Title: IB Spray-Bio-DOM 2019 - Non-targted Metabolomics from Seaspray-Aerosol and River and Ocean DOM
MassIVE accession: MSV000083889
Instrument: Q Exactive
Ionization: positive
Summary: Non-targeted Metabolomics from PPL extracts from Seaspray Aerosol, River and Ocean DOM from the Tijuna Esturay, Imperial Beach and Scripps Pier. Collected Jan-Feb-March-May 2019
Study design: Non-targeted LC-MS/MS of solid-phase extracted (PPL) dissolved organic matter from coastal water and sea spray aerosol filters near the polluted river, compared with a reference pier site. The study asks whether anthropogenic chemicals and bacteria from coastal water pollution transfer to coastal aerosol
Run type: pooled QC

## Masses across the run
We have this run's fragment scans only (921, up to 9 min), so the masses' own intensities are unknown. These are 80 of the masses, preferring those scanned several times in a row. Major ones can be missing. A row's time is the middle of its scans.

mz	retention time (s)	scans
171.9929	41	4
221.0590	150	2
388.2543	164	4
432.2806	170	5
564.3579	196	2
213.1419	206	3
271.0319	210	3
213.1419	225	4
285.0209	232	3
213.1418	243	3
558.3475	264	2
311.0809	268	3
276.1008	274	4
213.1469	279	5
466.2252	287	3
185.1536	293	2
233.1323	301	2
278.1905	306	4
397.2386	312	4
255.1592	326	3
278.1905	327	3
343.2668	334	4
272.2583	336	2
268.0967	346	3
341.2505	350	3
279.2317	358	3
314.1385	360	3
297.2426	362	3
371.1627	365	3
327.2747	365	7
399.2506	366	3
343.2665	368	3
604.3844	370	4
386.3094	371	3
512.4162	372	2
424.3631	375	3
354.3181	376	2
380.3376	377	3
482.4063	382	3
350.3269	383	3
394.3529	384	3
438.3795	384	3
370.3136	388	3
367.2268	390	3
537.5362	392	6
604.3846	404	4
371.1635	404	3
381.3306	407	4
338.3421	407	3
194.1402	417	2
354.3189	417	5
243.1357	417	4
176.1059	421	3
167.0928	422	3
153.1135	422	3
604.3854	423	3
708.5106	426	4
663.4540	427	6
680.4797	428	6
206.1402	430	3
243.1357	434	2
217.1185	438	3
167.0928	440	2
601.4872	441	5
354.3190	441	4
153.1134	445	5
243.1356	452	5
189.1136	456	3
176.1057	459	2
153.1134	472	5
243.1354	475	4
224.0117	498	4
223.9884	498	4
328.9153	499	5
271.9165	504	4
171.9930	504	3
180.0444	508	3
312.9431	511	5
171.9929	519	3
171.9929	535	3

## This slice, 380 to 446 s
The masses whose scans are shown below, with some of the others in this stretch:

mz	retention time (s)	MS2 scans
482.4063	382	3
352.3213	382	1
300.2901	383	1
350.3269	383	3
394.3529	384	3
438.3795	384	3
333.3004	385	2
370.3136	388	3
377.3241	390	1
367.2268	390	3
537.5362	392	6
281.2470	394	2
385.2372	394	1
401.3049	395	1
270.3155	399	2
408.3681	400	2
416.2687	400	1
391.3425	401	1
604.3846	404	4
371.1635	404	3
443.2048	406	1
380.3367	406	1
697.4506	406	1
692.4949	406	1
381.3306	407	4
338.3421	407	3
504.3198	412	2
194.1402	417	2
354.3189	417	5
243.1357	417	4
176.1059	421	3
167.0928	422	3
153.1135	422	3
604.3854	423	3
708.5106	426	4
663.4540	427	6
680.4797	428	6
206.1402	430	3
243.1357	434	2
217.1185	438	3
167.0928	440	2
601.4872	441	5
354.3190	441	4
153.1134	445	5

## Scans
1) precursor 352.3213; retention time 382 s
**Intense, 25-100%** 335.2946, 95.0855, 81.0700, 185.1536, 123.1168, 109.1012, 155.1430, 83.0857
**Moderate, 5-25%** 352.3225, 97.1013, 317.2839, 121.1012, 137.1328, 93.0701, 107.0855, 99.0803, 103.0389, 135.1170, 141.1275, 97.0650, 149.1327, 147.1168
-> Neutral losses: NH3 to 335.2946, H2O + NH3 to 317.2839. Assigned ions: 335.2946 C22H39O2+, 185.1536 C11H21O2+, 123.1168 C9H15+, 109.1012 C8H13+, 95.0855 C7H11+, 81.0700 C6H9+. Tentatively the lipid FA 22:3 (C22H38O2, [M+NH4]+). Estimated probability 0.54.

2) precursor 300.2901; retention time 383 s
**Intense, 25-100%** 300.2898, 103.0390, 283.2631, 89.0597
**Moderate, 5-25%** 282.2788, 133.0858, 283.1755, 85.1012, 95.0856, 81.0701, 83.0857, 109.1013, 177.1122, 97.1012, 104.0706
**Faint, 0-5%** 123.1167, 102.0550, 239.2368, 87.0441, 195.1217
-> Neutral losses: NH3 to 283.2631, H2O to 282.2788. Composition C18H38NO2+; not identified further. Estimated probability 0.98.

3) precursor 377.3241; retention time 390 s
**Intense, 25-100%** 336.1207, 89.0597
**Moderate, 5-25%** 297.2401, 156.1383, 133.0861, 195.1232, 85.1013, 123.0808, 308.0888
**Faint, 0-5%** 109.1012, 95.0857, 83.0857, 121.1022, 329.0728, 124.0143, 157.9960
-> By mass alone: 156.1383 C9H18NO+, 133.0861 C6H13O3+, 123.0808 C8H11O+, 89.0597 C4H9O2+, 85.1013 C6H13+. Formula: undetermined. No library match.

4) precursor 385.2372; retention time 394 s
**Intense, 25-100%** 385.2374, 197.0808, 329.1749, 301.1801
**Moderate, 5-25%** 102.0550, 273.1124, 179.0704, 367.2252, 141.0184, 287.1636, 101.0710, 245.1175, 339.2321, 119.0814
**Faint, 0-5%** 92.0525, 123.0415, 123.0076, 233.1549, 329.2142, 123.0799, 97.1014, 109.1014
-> Peaks explained: 329.1749 C20H25O4+, 301.1801 C19H25O3+, 273.1124 C16H17O4+, 197.0808 C10H13O4+. Composition C24H33O4+; not identified further. Estimated probability 0.95.

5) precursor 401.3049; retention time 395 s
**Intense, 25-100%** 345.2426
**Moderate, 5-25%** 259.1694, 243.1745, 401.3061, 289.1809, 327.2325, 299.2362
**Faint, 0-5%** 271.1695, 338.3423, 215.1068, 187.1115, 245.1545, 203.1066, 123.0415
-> Composition C26H41O3+; not identified further. Estimated probability 0.99.

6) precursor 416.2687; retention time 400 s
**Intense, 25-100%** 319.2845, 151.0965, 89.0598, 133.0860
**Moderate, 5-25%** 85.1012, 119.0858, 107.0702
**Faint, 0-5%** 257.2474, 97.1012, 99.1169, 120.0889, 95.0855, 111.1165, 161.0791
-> Fragment formulas: 319.2845 C18H39O4+, 151.0965 C6H15O4+, 133.0860 C6H13O3+, 119.0858 C9H11+, 89.0598 C4H9O2+, 85.1012 C6H13+. Tentatively 2-[2-(2-dodecoxyethoxy)ethoxy]ethyl hydrogen sulfate, CCCCCCCCCCCCOCCOCCOCCOS(=O)(=O)O or a related isomer (C18H38O7S, [M+NH4]+). Estimated probability 0.70. Class: Organic sulfuric acids and derivatives.

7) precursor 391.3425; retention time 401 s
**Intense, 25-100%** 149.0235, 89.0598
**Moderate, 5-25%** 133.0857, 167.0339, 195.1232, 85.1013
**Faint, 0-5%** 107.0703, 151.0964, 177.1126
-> Composition C22H47O5+; not identified further.

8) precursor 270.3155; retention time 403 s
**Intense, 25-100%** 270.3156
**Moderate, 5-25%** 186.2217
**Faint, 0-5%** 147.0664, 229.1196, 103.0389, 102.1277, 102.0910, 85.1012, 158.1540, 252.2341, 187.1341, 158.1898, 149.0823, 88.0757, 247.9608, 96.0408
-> Fragment formulas: 186.2217 C12H28N+, 158.1898 C10H24N+, 102.1277 C6H16N+, 85.1012 C6H13+. Composition C18H40N+; not identified further. Estimated probability 0.96. Class: Organonitrogen compounds.

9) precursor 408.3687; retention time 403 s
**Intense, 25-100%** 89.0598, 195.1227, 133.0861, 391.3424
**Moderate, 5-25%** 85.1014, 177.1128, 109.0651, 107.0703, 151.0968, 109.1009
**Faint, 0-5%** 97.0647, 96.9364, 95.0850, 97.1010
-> Neutral losses: NH3 to 391.3424. Tentatively 2-[2-[2-(2-tetradecoxyethoxy)ethoxy]ethoxy]ethanol, CCCCCCCCCCCCCCOCCOCCOCCOCCO or a related isomer (C22H46O5, [M+NH4]+). Estimated probability 0.68. Class: Organooxygen compounds.

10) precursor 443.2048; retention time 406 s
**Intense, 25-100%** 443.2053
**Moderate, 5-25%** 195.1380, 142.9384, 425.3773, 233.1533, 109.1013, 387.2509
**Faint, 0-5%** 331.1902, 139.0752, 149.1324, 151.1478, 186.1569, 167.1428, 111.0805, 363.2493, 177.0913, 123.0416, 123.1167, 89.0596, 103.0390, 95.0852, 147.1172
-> Neutral losses: SO3 to 363.2493. By mass alone: 167.1428 C11H19O+, 151.1478 C11H19+, 149.1324 C11H17+, 111.0805 C7H11O+, 109.1013 C8H13+. Formula: undetermined. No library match.

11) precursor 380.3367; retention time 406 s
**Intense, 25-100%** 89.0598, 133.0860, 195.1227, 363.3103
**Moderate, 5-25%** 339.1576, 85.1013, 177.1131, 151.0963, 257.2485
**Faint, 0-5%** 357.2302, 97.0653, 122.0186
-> Neutral losses: NH3 to 363.3103. Likely 3,6,9,12-Tetraoxatetracosan-1-ol, CCCCCCCCCCCCOCCOCCOCCOCCO or a close isomer (C20H42O5, [M+NH4]+). Estimated probability 0.81. Class: Organooxygen compounds.

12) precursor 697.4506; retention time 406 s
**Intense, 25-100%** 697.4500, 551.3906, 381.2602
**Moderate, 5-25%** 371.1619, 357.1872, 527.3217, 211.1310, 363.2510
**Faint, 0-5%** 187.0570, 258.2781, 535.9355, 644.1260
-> Ion C36H66NaO11+, likely [M+Na]+ of C36H66O11; structure open. This ion alone may not settle the call. Estimated probability 0.93.

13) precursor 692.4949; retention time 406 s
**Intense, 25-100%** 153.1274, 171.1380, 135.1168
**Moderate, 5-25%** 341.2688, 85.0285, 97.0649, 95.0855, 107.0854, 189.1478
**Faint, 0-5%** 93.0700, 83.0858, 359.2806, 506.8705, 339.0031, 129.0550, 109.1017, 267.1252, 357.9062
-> Comes out with scan 12, and together they fit one molecule, C36H66O11, as [M+Na]+ there and [M+NH4]+ here. The ion is then C36H70NO11+.
Structure candidates for C36H66O11 [M+NH4]+, most likely first:
  15% CCCCCCCC(CC(=O)O)OC(=O)CC(CCCCCCC)OC(=O)CC(CCCCCCC)OC1OC(C)C(O)C(O)C1O (in silico)
  85% something else

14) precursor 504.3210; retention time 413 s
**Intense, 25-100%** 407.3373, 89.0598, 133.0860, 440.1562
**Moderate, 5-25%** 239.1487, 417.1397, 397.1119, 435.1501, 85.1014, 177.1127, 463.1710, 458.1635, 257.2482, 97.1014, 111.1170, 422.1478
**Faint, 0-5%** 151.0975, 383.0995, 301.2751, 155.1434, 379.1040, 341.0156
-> Ion C22H50NO9S+, likely [M+NH4]+ of C22H46O9S; structure open. Estimated probability 0.97. Class: Organic sulfuric acids and derivatives.
Structure candidates for C22H46O9S [M+NH4]+, most likely first:
  27% C12-alkyl-5-ethoxy-sulfate, CCCCCCCCCCCCOCCOCCOCCOCCOCCOS(=O)(=O)O
  73% something else

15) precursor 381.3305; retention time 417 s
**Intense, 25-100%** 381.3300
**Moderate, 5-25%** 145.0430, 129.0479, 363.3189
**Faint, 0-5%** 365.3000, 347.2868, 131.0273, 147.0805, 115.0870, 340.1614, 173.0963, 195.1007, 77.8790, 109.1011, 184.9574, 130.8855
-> Neutral losses: H2O to 363.3189. By mass alone: 115.0870 C5H11N2O+, 109.1011 C8H13+. Formula: undetermined. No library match.

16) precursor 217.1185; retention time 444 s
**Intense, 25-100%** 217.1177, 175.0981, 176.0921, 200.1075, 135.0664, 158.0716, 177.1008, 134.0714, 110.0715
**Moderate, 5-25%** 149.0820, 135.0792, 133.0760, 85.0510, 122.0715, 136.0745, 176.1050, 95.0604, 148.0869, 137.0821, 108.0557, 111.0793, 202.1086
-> By mass alone: 158.0716 C9H8N3+, 149.0820 C7H9N4+, 135.0664 C6H7N4+, 134.0714 C7H8N3+, 110.0715 C5H8N3+. Formula: undetermined. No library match.

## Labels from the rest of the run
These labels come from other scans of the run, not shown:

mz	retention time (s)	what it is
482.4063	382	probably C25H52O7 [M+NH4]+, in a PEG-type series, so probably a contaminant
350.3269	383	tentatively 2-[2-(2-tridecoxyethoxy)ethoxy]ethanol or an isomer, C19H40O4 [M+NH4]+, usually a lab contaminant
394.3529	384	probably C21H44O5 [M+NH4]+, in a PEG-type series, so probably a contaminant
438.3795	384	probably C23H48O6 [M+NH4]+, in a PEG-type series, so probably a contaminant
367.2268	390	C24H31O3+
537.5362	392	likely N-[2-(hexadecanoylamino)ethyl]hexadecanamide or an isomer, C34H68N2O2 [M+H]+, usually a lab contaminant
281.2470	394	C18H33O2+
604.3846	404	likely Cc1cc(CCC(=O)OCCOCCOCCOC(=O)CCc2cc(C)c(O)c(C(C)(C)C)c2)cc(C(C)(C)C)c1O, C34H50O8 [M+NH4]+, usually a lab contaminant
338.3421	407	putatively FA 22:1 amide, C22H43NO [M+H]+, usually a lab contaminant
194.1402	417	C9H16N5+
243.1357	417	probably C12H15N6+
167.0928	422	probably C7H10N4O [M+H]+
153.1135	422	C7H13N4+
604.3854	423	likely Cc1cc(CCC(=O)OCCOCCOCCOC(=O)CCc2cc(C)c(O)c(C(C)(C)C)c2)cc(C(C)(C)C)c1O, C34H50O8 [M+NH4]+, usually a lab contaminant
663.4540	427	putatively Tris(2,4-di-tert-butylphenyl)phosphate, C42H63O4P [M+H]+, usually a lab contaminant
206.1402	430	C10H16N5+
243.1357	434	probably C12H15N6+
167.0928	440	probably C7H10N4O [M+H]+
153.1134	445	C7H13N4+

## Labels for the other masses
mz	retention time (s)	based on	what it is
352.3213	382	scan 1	tentatively FA 22:3, C22H38O2 [M+NH4]+
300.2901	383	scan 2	C18H38NO2+
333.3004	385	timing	probably [M+H]+ of the molecule that gives 350.3269 (tentatively 2-[2-(2-tridecoxyethoxy)ethoxy]ethanol or an isomer), usually a lab contaminant
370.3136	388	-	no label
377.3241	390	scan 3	no label
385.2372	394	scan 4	C24H33O4+
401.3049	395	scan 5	C26H41O3+
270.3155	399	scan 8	C18H40N+
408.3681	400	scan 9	tentatively 2-[2-[2-(2-tetradecoxyethoxy)ethoxy]ethoxy]ethanol or an isomer, C22H46O5 [M+NH4]+, usually a lab contaminant
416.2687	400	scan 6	tentatively 2-[2-(2-dodecoxyethoxy)ethoxy]ethyl hydrogen sulfate or an isomer, C18H38O7S [M+NH4]+, usually a lab contaminant
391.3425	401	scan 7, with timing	probably [M+H]+ of the molecule that gives 408.3681 (C22H46O5), usually a lab contaminant
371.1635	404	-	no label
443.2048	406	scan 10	no label
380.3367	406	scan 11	likely 3,6,9,12-Tetraoxatetracosan-1-ol or an isomer, C20H42O5 [M+NH4]+, usually a lab contaminant
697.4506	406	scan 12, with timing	probably [M+Na]+ of the molecule that gives 692.4949 (C36H66O11)
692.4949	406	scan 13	probably C36H66O11 [M+NH4]+
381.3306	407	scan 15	no label
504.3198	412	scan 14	probably C22H46O9S [M+NH4]+
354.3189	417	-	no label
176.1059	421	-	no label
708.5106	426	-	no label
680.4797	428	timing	probably [M+NH4]+ of the molecule that gives 663.4540 (putatively Tris(2,4-di-tert-butylphenyl)phosphate), usually a lab contaminant
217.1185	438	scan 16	no label
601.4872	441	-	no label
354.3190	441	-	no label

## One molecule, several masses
- At 383 s, 2 masses probably come from one molecule, tentatively 2-[2-(2-tridecoxyethoxy)ethoxy]ethanol or an isomer (C19H40O4), usually a lab contaminant: 350.3269 [M+NH4]+ and 333.3004 [M+H]+.
- At 400 s, 2 masses probably come from one molecule, tentatively 2-[2-[2-(2-tetradecoxyethoxy)ethoxy]ethoxy]ethanol or an isomer (C22H46O5), usually a lab contaminant: 408.3681 [M+NH4]+ and 391.3425 [M+H]+.
- At 406 s, 2 masses probably come from one molecule, C36H66O11: 692.4949 [M+NH4]+ and 697.4506 [M+Na]+.
- At 427 s, 2 masses probably come from one molecule, putatively Tris(2,4-di-tert-butylphenyl)phosphate (C42H63O4P), usually a lab contaminant: 663.4540 [M+H]+ and 680.4797 [M+NH4]+.